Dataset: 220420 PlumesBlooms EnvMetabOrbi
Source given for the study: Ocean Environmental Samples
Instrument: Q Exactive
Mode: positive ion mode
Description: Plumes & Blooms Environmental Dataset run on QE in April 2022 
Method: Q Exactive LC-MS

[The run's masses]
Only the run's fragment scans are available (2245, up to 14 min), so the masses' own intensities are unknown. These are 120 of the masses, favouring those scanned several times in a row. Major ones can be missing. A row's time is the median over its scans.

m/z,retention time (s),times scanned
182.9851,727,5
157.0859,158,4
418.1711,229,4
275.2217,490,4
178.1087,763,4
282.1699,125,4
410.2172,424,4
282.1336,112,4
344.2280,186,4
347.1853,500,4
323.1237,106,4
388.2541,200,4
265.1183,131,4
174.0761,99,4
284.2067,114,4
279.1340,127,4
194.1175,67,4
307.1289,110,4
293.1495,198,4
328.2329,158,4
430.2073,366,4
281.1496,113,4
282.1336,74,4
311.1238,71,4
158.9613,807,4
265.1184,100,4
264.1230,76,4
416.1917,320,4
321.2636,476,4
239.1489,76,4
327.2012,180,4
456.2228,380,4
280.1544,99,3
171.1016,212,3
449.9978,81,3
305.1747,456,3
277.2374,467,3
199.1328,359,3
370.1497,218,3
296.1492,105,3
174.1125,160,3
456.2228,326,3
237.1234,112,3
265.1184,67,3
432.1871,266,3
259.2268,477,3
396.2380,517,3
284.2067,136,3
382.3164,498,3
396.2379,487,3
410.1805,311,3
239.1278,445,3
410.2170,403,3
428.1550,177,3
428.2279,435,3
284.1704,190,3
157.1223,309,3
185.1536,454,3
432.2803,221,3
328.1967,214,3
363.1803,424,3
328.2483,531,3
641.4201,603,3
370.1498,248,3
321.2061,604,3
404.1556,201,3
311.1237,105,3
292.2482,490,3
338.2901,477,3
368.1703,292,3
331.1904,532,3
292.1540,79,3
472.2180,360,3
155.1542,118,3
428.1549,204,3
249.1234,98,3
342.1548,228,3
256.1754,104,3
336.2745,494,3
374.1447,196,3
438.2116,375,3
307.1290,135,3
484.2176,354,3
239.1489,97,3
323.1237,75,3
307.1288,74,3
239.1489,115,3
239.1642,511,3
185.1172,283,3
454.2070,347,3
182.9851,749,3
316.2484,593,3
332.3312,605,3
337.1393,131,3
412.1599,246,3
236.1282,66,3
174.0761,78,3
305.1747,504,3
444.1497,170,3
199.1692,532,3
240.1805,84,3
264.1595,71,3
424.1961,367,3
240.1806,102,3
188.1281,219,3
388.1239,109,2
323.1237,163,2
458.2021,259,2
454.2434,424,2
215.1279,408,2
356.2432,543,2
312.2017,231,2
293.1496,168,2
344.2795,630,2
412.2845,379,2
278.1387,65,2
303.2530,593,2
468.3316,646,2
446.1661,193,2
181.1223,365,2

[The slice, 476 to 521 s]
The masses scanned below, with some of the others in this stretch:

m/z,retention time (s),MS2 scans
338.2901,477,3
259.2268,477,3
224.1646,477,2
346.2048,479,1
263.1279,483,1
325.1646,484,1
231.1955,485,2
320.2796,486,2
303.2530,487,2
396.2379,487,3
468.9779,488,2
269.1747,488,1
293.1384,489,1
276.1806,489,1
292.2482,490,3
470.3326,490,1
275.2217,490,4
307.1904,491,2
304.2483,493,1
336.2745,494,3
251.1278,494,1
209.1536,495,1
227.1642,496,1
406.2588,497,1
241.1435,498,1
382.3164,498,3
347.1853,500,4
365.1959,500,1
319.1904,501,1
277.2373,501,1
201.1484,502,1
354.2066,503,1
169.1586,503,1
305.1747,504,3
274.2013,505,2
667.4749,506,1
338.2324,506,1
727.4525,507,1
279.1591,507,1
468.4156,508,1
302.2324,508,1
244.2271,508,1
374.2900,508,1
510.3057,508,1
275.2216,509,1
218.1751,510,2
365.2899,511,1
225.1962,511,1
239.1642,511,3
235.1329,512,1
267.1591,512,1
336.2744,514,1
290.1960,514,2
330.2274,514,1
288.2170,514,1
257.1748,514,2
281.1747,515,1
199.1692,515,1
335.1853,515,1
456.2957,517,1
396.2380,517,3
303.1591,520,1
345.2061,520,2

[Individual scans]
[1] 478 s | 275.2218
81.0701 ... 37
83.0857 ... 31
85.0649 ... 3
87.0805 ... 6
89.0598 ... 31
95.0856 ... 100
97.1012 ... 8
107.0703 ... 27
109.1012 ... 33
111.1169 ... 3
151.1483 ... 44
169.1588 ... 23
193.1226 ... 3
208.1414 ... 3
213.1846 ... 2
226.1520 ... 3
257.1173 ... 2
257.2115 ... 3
The ion is C15H31O4+. (p = 1.00).
Annotated peaks:
- m/z 169.1588 C11H21O+
- m/z 151.1483 C11H19+
- m/z 109.1012 C8H13+
- m/z 107.0703 C4H11O3+
- m/z 97.1012 C7H13+
- m/z 95.0856 C7H11+
- m/z 87.0805 C5H11O+
- m/z 83.0857 C6H11+
- m/z 81.0701 C6H9+

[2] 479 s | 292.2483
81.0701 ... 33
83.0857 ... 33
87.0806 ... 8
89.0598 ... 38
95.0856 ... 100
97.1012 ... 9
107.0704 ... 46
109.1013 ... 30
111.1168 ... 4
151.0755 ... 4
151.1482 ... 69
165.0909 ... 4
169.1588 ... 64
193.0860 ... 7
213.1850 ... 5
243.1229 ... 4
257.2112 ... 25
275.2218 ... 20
Ion C15H34NO4+, likely [M+NH4]+ of C15H30O4; structure open. (p = 0.97).
Annotated peaks:
- m/z 275.2218 C15H31O4+ (loss of NH3)
- m/z 257.2112 C15H29O3+ (loss of H2O + NH3)
- m/z 213.1850 C13H25O2+
- m/z 151.1482 C11H19+
- m/z 109.1013 C8H13+
- m/z 107.0704 C4H11O3+
- m/z 97.1012 C7H13+
- m/z 95.0856 C7H11+
- m/z 87.0806 C5H11O+
- m/z 83.0857 C6H11+
- m/z 81.0701 C6H9+

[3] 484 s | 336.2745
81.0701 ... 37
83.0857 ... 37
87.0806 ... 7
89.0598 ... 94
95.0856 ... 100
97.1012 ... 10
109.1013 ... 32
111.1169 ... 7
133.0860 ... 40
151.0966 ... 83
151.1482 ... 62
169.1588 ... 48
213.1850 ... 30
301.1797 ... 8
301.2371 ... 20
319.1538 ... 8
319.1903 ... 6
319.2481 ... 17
Ion C17H38NO5+, likely [M+NH4]+ of C17H34O5; structure open. (p = 0.99).
Annotated peaks:
- m/z 319.2481 C17H35O5+ (loss of NH3)
- m/z 301.2371 C17H33O4+ (loss of H2O + NH3)
- m/z 169.1588 C11H21O+
- m/z 151.1482 C11H19+
- m/z 151.0966 C6H15O4+
- m/z 111.1169 C8H15+
- m/z 109.1013 C8H13+
- m/z 97.1012 C7H13+
- m/z 95.0856 C7H11+
- m/z 87.0806 C5H11O+
- m/z 83.0857 C6H11+
- m/z 81.0701 C6H9+

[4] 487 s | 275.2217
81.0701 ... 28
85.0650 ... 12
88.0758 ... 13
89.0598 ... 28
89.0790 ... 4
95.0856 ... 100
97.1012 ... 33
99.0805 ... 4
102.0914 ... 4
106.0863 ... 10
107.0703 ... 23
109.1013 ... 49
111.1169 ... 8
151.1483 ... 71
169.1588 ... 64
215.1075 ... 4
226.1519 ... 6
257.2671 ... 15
Appears at about the same time as scan 2, and together they fit one molecule, C15H30O4, as [M+NH4]+ there and [M+H]+ here. The ion is then C15H31O4+.
Annotated peaks:
- m/z 169.1588 C11H21O+
- m/z 151.1483 C11H19+
- m/z 111.1169 C8H15+
- m/z 109.1013 C8H13+
- m/z 107.0703 C4H11O3+
- m/z 97.1012 C7H13+
- m/z 95.0856 C7H11+
- m/z 85.0650 C5H9O+
- m/z 81.0701 C6H9+

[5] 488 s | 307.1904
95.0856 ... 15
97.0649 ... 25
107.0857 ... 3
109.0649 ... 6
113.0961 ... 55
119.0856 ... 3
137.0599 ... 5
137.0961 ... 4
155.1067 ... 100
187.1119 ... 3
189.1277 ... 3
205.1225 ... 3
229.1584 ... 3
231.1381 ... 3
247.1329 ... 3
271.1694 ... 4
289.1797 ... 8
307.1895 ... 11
The ion is C18H27O4+. (p = 1.00).
Annotated peaks:
- m/z 307.1895 C18H27O4+ precursor
- m/z 289.1797 C18H25O3+ (loss of H2O)
- m/z 155.1067 C9H15O2+
- m/z 137.0961 C9H13O+
- m/z 137.0599 C8H9O2+
- m/z 113.0961 C7H13O+
- m/z 109.0649 C7H9O+
- m/z 97.0649 C6H9O+
- m/z 95.0856 C7H11+

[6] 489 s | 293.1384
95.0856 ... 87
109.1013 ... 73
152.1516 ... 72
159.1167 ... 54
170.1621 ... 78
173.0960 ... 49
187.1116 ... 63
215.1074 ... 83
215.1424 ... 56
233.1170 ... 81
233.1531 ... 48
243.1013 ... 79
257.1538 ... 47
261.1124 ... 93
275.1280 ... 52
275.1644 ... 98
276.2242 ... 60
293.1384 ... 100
The ion is C16H21O5+. (p = 1.00).
Annotated peaks:
- m/z 293.1384 C16H21O5+ precursor
- m/z 275.1280 C16H19O4+ (loss of H2O)
- m/z 261.1124 C15H17O4+ (loss of CH4O)
- m/z 243.1013 C15H15O3+
- m/z 233.1170 C14H17O3+ (loss of C2H4O2)
- m/z 215.1424 C15H19O+ (loss of CH2O4)
- m/z 215.1074 C14H15O2+ (loss of C2H6O3)
- m/z 187.1116 C13H15O+
- m/z 173.0960 C12H13O+
- m/z 159.1167 C12H15+
- m/z 109.1013 C8H13+
- m/z 95.0856 C7H11+

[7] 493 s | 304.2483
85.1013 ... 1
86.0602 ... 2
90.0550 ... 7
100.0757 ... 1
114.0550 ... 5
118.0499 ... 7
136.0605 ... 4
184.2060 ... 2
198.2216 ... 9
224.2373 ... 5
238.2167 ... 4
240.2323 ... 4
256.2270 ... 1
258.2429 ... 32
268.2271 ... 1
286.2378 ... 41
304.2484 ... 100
Ion C16H34NO4+, likely [M+H]+ of C16H33NO4; structure open. (p = 0.99). Likely class: Carboxylic acids and derivatives.
Annotated peaks:
- m/z 304.2484 C16H34NO4+ precursor
- m/z 286.2378 C16H32NO3+ (loss of H2O)
- m/z 258.2429 C15H32NO2+ (loss of CH2O2)
- m/z 240.2323 C15H30NO+ (loss of CH2O2 + H2O)
- m/z 238.2167 C15H28NO+
- m/z 224.2373 C15H30N+ (loss of CH4O4)
- m/z 198.2216 C13H28N+
- m/z 184.2060 C12H26N+
- m/z 136.0605 C4H10NO4+
- m/z 118.0499 C4H8NO3+
- m/z 114.0550 C5H8NO2+
- m/z 90.0550 C3H8NO2+
- m/z 86.0602 C4H8NO+

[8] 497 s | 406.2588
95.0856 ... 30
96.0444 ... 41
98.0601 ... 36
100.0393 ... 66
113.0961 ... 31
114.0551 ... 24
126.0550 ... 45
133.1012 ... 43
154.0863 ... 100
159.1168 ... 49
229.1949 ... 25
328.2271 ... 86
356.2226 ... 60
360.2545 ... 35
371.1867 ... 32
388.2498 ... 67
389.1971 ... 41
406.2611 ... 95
The ion is C23H36NO5+. (p = 1.00).
Annotated peaks:
- m/z 406.2611 C23H36NO5+ precursor
- m/z 360.2545 C22H34NO3+ (loss of CH2O2)
- m/z 356.2226 C22H30NO3+
- m/z 328.2271 C21H30NO2+ (loss of C2H6O3)
- m/z 229.1949 C17H25+
- m/z 159.1168 C12H15+
- m/z 154.0863 C8H12NO2+
- m/z 126.0550 C6H8NO2+
- m/z 114.0551 C5H8NO2+
- m/z 113.0961 C7H13O+
- m/z 100.0393 C4H6NO2+
- m/z 98.0601 C5H8NO+
- m/z 96.0444 C5H6NO+
- m/z 95.0856 C7H11+

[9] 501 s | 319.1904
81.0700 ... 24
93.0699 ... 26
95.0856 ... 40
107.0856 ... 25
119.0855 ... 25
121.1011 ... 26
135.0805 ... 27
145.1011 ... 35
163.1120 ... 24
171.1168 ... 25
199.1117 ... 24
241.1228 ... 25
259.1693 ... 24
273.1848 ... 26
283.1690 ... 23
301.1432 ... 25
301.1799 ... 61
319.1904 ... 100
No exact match. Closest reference: parthenolide, C=C1C(=O)OC2C1CCC(C)=CCCC1(C)OC21 ([M+H]+ 249.1485), shifted by +70.0419 (+C4H6O). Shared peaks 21, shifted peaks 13. Formula C19H26O4, [M+H]+. Treat the relationship as a lead only.
Annotated peaks:
- m/z 319.1904 C19H27O4+ precursor
- m/z 301.1799 C19H25O3+ (loss of H2O)
- m/z 283.1690 C19H23O2+ (loss of 2 H2O)
- m/z 273.1848 C18H25O2+ (loss of CH2O2)
- m/z 259.1693 C17H23O2+ (loss of C2H4O2)
- m/z 241.1228 C16H17O2+
- m/z 199.1117 C14H15O+
- m/z 171.1168 C13H15+
- m/z 163.1120 C11H15O+
- m/z 145.1011 C11H13+
- m/z 121.1011 C9H13+
- m/z 119.0855 C9H11+
- m/z 107.0856 C8H11+
- m/z 95.0856 C7H11+
- m/z 93.0699 C7H9+
- m/z 81.0700 C6H9+

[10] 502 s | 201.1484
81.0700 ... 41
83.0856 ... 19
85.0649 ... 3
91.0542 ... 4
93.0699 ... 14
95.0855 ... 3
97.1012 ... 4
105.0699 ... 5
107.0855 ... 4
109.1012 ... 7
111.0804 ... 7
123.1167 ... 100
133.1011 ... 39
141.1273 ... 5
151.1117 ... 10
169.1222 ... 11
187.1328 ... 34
Ion C11H21O3+, likely [M+H]+ of C11H20O3; structure open. (p = 0.93).
Annotated peaks:
- m/z 187.1328 C10H19O3+ (loss of CH2)
- m/z 169.1222 C10H17O2+ (loss of CH4O)
- m/z 151.1117 C10H15O+
- m/z 141.1273 C9H17O+ (loss of C2H4O2)
- m/z 123.1167 C9H15+ (loss of C2H6O3)
- m/z 111.0804 C7H11O+ (loss of C4H10O2)
- m/z 109.1012 C8H13+ (loss of C3H8O3)
- m/z 107.0855 C8H11+
- m/z 105.0699 C8H9+
- m/z 93.0699 C7H9+
- m/z 91.0542 C7H7+
- m/z 83.0856 C6H11+
- m/z 81.0700 C6H9+

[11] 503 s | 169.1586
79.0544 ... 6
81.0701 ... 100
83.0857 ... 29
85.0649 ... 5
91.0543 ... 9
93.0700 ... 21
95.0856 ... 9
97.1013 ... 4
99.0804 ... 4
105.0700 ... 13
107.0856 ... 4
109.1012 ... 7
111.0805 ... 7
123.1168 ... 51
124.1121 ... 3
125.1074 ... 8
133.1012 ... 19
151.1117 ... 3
The ion is C11H21O+. (p = 1.00).
Annotated peaks:
- m/z 123.1168 C9H15+ (loss of C2H6O)
- m/z 111.0805 C7H11O+ (loss of C4H10)
- m/z 109.1012 C8H13+ (loss of C3H8O)
- m/z 107.0856 C8H11+
- m/z 97.1013 C7H13+ (loss of C4H8O)
- m/z 95.0856 C7H11+ (loss of C4H10O)
- m/z 85.0649 C5H9O+ (loss of C6H12)
- m/z 83.0857 C6H11+ (loss of C5H10O)
- m/z 81.0701 C6H9+ (loss of C5H12O)
- m/z 79.0544 C6H7+

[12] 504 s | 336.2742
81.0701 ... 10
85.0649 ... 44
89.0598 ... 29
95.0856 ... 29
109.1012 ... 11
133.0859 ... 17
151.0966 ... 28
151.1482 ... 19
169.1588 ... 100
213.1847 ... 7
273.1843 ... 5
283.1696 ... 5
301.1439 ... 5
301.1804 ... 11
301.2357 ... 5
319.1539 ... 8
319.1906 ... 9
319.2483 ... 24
Ion C17H38NO5+, likely [M+NH4]+ of C17H34O5; structure open. (p = 0.96).
Annotated peaks:
- m/z 319.2483 C17H35O5+ (loss of NH3)
- m/z 169.1588 C11H21O+
- m/z 151.1482 C11H19+
- m/z 151.0966 C6H15O4+
- m/z 109.1012 C8H13+
- m/z 95.0856 C7H11+
- m/z 85.0649 C5H9O+
- m/z 81.0701 C6H9+

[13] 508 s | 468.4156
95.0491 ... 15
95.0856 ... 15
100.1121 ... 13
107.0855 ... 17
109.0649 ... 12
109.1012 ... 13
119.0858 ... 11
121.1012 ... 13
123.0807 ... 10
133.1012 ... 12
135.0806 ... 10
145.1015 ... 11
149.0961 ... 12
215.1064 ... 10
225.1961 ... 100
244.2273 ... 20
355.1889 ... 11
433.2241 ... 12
By mass alone: 149.0961 C10H13O+, 145.1015 C11H13+, 135.0806 C9H11O+, 123.0807 C8H11O+, 121.1012 C9H13+, 119.0858 C9H11+, 109.1012 C8H13+, 109.0649 C7H9O+, 107.0855 C8H11+, 100.1121 C6H14N+, 95.0856 C7H11+, 95.0491 C6H7O+. Candidate ion formulas, none certain: C27H54N3O3+ 0.44. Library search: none.

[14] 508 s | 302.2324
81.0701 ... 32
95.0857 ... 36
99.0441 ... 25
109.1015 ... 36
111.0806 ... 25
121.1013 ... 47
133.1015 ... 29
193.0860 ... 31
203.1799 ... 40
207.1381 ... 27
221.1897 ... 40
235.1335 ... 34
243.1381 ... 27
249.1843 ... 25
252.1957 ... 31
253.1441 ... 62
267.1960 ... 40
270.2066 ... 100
The ion is C16H32NO4+. (p = 0.98).
Annotated peaks:
- m/z 270.2066 C15H28NO3+ (loss of CH4O)
- m/z 267.1960 C16H27O3+ (loss of H2O + NH3)
- m/z 252.1957 C15H26NO2+
- m/z 249.1843 C16H25O2+ (loss of 2 H2O + NH3)
- m/z 221.1897 C15H25O+
- m/z 207.1381 C13H19O2+
- m/z 203.1799 C15H23+
- m/z 121.1013 C9H13+
- m/z 111.0806 C7H11O+
- m/z 109.1015 C8H13+
- m/z 99.0441 C5H7O2+
- m/z 95.0857 C7H11+
- m/z 81.0701 C6H9+

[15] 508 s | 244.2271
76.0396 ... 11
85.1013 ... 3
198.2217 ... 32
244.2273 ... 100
Tentatively 2-(dodecylamino)acetic acid, CCCCCCCCCCCCNCC(=O)O or a related isomer (C14H29NO2, [M+H]+). (p = 0.63). Likely class: Carboxylic acids and derivatives.
Annotated peaks:
- m/z 244.2273 C14H30NO2+ precursor
- m/z 198.2217 C13H28N+ (loss of CH2O2)
- m/z 85.1013 C6H13+
- m/z 76.0396 C2H6NO2+

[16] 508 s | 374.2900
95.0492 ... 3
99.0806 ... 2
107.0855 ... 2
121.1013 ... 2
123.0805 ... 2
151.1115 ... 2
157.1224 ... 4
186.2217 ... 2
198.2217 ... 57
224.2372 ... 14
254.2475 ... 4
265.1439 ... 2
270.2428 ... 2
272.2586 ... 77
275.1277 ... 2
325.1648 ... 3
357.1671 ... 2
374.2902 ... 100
Ion formula probably C20H40NO5+. (p = 0.81).
Annotated peaks:
- m/z 374.2902 C20H40NO5+ precursor
- m/z 272.2586 C16H34NO2+
- m/z 254.2475 C16H32NO+
- m/z 224.2372 C15H30N+
- m/z 198.2217 C13H28N+
- m/z 157.1224 C9H17O2+
- m/z 95.0492 C6H7O+

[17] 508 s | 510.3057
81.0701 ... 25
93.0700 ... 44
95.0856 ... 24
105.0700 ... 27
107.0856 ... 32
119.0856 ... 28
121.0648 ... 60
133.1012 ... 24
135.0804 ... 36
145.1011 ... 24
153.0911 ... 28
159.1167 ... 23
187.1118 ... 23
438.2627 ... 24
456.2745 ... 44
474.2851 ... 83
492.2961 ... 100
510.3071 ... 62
The ion is C27H44NO8+. (p = 1.00).
Annotated peaks:
- m/z 510.3071 C27H44NO8+ precursor
- m/z 492.2961 C27H42NO7+ (loss of H2O)
- m/z 474.2851 C27H40NO6+ (loss of 2 H2O)
- m/z 456.2745 C27H38NO5+ (loss of 3 H2O)
- m/z 438.2627 C24H38O7+•
- m/z 187.1118 C13H15O+
- m/z 159.1167 C12H15+
- m/z 153.0911 C9H13O2+
- m/z 145.1011 C11H13+
- m/z 135.0804 C9H11O+
- m/z 121.0648 C8H9O+
- m/z 119.0856 C9H11+
- m/z 107.0856 C8H11+
- m/z 105.0700 C8H9+
- m/z 95.0856 C7H11+
- m/z 93.0700 C7H9+
- m/z 81.0701 C6H9+

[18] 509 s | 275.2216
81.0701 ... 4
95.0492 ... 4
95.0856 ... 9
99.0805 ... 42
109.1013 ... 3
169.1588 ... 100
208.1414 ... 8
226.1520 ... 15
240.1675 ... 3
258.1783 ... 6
Ion C15H31O4+, likely [M+H]+ of C15H30O4; structure open. (p = 0.90).
Annotated peaks:
- m/z 169.1588 C11H21O+
- m/z 99.0805 C6H11O+
- m/z 95.0856 C7H11+
- m/z 81.0701 C6H9+

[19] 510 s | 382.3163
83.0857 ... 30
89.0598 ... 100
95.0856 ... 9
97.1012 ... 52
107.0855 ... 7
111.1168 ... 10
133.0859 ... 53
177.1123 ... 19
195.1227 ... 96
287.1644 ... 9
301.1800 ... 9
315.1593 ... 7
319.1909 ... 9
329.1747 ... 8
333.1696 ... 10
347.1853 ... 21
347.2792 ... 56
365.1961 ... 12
Ion C19H44NO6+, likely [M+NH4]+ of C19H40O6; structure open. (p = 0.97).
Annotated peaks:
- m/z 347.2792 C19H39O5+ (loss of H2O + NH3)
- m/z 195.1227 C8H19O5+
- m/z 177.1123 C8H17O4+
- m/z 111.1168 C8H15+
- m/z 107.0855 C8H11+
- m/z 97.1012 C7H13+
- m/z 95.0856 C7H11+
- m/z 89.0598 C4H9O2+
- m/z 83.0857 C6H11+
Candidates for C19H40O6 [M+NH4]+, with the chance of each:
- CCCCCCCCCC(O)COCCOCCOCCOCCO: 14%
- OCCCCCCCCCCCOCCOCCOCCOCCO (in silico): 4%
- something else: 82%

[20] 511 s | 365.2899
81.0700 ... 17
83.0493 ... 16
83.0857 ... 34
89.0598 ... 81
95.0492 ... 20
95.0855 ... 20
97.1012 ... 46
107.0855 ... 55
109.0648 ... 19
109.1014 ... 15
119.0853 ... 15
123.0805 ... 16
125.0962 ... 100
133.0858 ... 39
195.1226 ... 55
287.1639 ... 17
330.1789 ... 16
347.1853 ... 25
Ion C19H41O6+, likely [M+H]+ of C19H40O6; structure open. (p = 0.94).
Annotated peaks:
- m/z 195.1226 C8H19O5+
- m/z 125.0962 C8H13O+
- m/z 123.0805 C8H11O+
- m/z 119.0853 C9H11+
- m/z 109.1014 C8H13+
- m/z 109.0648 C7H9O+
- m/z 107.0855 C8H11+
- m/z 97.1012 C7H13+
- m/z 95.0855 C7H11+
- m/z 95.0492 C6H7O+
- m/z 89.0598 C4H9O2+
- m/z 83.0857 C6H11+
- m/z 83.0493 C5H7O+
- m/z 81.0700 C6H9+

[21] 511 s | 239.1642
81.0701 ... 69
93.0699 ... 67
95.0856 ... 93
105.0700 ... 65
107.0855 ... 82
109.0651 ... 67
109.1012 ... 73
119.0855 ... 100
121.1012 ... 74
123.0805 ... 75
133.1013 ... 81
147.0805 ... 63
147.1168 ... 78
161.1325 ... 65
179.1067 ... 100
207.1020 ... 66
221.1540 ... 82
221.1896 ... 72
The ion is C14H23O3+. (p = 1.00).
Annotated peaks:
- m/z 221.1540 C14H21O2+ (loss of H2O)
- m/z 179.1067 C11H15O2+ (loss of C3H8O)
- m/z 161.1325 C12H17+ (loss of C2H6O3)
- m/z 147.1168 C11H15+ (loss of C3H8O3)
- m/z 123.0805 C8H11O+
- m/z 121.1012 C9H13+
- m/z 119.0855 C9H11+
- m/z 109.1012 C8H13+
- m/z 109.0651 C7H9O+
- m/z 107.0855 C8H11+
- m/z 105.0700 C8H9+
- m/z 95.0856 C7H11+
- m/z 93.0699 C7H9+
- m/z 81.0701 C6H9+

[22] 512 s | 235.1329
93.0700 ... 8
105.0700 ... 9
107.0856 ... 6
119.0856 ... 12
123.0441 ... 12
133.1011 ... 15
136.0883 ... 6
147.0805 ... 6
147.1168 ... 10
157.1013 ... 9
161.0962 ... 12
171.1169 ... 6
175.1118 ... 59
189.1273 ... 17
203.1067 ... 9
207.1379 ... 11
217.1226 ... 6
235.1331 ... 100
The ion is C14H19O3+. (p = 1.00).
Annotated peaks:
- m/z 235.1331 C14H19O3+ precursor
- m/z 217.1226 C14H17O2+ (loss of H2O)
- m/z 207.1379 C13H19O2+ (loss of CO)
- m/z 203.1067 C13H15O2+ (loss of CH4O)
- m/z 189.1273 C13H17O+ (loss of CH2O2)
- m/z 175.1118 C12H15O+ (loss of C2H4O2)
- m/z 171.1169 C13H15+ (loss of CH2O2 + H2O)
- m/z 161.0962 C11H13O+ (loss of C3H6O2)
- m/z 157.1013 C12H13+ (loss of C2H6O3)
- m/z 147.1168 C11H15+ (loss of C3H4O3)
- m/z 147.0805 C10H11O+ (loss of C4H8O2)
- m/z 136.0883 C9H12O+•
- m/z 123.0441 C7H7O2+
- m/z 119.0856 C9H11+
- m/z 107.0856 C8H11+
- m/z 105.0700 C8H9+
- m/z 93.0700 C7H9+

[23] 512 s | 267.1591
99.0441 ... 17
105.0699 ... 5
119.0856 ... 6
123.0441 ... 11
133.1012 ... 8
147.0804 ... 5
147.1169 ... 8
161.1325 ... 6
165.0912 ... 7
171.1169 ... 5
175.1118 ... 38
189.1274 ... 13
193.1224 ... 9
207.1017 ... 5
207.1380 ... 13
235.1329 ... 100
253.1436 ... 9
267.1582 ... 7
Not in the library, but it fragments like Methyl jasmonate (CCC=CCC1C(=O)CCC1CC(=O)OC) offset by +42.0106 = +C2H2O. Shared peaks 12, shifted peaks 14. Likely C15H22O4, observed as [M+H]+. The formula is firmer than the structure.
Annotated peaks:
- m/z 267.1582 C15H23O4+ precursor
- m/z 235.1329 C14H19O3+ (loss of CH4O)
- m/z 207.1380 C13H19O2+ (loss of C2H4O2)
- m/z 207.1017 C12H15O3+ (loss of C3H8O)
- m/z 193.1224 C12H17O2+ (loss of C3H6O2)
- m/z 189.1274 C13H17O+ (loss of C2H6O3)
- m/z 175.1118 C12H15O+ (loss of C3H8O3)
- m/z 165.0912 C10H13O2+
- m/z 161.1325 C12H17+
- m/z 147.1169 C11H15+
- m/z 147.0804 C10H11O+
- m/z 119.0856 C9H11+
- m/z 105.0699 C8H9+
- m/z 99.0441 C5H7O2+

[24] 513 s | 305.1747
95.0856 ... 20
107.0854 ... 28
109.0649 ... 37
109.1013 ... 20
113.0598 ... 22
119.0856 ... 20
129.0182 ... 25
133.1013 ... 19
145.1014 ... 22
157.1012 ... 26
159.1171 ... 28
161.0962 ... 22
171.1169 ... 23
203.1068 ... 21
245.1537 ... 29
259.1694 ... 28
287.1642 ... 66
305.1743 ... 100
The ion is C18H25O4+. (p = 1.00).
Annotated peaks:
- m/z 305.1743 C18H25O4+ precursor
- m/z 287.1642 C18H23O3+ (loss of H2O)
- m/z 259.1694 C17H23O2+ (loss of CH2O2)
- m/z 245.1537 C16H21O2+ (loss of C2H4O2)
- m/z 203.1068 C13H15O2+
- m/z 171.1169 C13H15+
- m/z 161.0962 C11H13O+
- m/z 159.1171 C12H15+
- m/z 157.1012 C12H13+
- m/z 145.1014 C11H13+
- m/z 129.0182 C5H5O4+
- m/z 119.0856 C9H11+
- m/z 113.0598 C6H9O2+
- m/z 109.1013 C8H13+
- m/z 109.0649 C7H9O+
- m/z 107.0854 C8H11+
- m/z 95.0856 C7H11+

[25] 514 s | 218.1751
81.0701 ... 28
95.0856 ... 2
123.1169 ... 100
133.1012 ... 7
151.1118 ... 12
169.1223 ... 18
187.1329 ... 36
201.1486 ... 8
The ion is C11H24NO3+. (p = 1.00).
Annotated peaks:
- m/z 201.1486 C11H21O3+ (loss of NH3)
- m/z 187.1329 C10H19O3+ (loss of CH5N)
- m/z 169.1223 C10H17O2+
- m/z 151.1118 C10H15O+
- m/z 123.1169 C9H15+
- m/z 81.0701 C6H9+

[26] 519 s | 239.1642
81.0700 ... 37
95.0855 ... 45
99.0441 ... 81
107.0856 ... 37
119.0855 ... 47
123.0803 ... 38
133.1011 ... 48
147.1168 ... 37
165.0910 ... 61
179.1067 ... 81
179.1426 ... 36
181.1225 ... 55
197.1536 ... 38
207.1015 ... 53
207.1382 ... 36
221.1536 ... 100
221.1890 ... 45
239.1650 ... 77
The ion is C14H23O3+. (p = 0.99).
Annotated peaks:
- m/z 239.1650 C14H23O3+ precursor
- m/z 221.1536 C14H21O2+ (loss of H2O)
- m/z 207.1382 C13H19O2+ (loss of CH4O)
- m/z 197.1536 C12H21O2+ (loss of C2H2O)
- m/z 181.1225 C11H17O2+ (loss of C3H6O)
- m/z 179.1426 C12H19O+ (loss of C2H4O2)
- m/z 179.1067 C11H15O2+ (loss of C3H8O)
- m/z 165.0910 C10H13O2+ (loss of C4H10O)
- m/z 147.1168 C11H15+ (loss of C3H8O3)
- m/z 123.0803 C8H11O+
- m/z 119.0855 C9H11+
- m/z 107.0856 C8H11+
- m/z 99.0441 C5H7O2+
- m/z 95.0855 C7H11+
- m/z 81.0700 C6H9+

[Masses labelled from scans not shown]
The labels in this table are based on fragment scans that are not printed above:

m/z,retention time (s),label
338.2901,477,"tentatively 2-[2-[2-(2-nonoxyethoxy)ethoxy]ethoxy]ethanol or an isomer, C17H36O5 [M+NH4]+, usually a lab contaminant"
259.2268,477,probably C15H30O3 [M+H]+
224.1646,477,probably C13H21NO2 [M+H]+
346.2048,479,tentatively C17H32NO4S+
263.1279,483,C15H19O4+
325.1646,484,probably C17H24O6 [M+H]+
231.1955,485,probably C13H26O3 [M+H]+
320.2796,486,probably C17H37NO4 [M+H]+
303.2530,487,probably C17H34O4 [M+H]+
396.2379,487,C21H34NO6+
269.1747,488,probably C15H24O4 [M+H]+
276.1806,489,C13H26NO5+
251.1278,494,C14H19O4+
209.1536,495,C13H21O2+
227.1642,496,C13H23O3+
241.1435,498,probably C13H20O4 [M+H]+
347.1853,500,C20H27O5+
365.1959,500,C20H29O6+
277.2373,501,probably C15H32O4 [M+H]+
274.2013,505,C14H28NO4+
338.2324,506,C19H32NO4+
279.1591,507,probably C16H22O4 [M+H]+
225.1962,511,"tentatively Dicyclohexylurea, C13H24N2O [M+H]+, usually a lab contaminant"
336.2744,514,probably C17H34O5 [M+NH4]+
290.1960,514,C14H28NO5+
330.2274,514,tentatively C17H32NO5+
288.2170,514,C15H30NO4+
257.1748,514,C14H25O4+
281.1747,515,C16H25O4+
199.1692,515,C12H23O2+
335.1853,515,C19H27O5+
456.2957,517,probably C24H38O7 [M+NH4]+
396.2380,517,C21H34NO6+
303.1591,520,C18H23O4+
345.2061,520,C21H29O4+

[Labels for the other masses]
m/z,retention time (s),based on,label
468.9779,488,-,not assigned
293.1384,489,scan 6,C16H21O5+
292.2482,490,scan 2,probably C15H30O4 [M+NH4]+
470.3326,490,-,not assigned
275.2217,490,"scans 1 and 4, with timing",probably [M+H]+ of the molecule that gives 292.2482 (C15H30O4)
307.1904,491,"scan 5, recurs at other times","C18H27O4+ (perhaps background, or a peak's tail)"
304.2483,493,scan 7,probably C16H33NO4 [M+H]+
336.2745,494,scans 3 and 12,probably C17H34O5 [M+NH4]+
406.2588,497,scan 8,C23H36NO5+
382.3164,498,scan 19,probably C19H40O6 [M+NH4]+
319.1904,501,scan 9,probably C19H26O4 [M+H]+
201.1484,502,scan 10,probably C11H20O3 [M+H]+
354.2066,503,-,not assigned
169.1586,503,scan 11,C11H21O+
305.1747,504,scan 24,C18H25O4+
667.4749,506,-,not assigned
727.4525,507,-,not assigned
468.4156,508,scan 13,not assigned
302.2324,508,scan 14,C16H32NO4+
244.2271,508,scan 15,"tentatively 2-(dodecylamino)acetic acid or an isomer, C14H29NO2 [M+H]+, usually a lab contaminant"
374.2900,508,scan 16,tentatively C20H40NO5+
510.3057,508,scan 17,C27H44NO8+
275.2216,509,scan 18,probably C15H30O4 [M+H]+
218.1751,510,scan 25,C11H24NO3+
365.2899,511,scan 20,probably C19H40O6 [M+H]+
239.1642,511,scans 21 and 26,C14H23O3+
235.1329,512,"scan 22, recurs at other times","C14H19O3+ (perhaps background, or a peak's tail)"
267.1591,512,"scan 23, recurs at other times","probably C15H22O4 [M+H]+ (perhaps background, or a peak's tail)"

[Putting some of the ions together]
- At 490 s, 2 masses probably come from one molecule, C15H30O4: 292.2482 [M+NH4]+ and 275.2217 [M+H]+.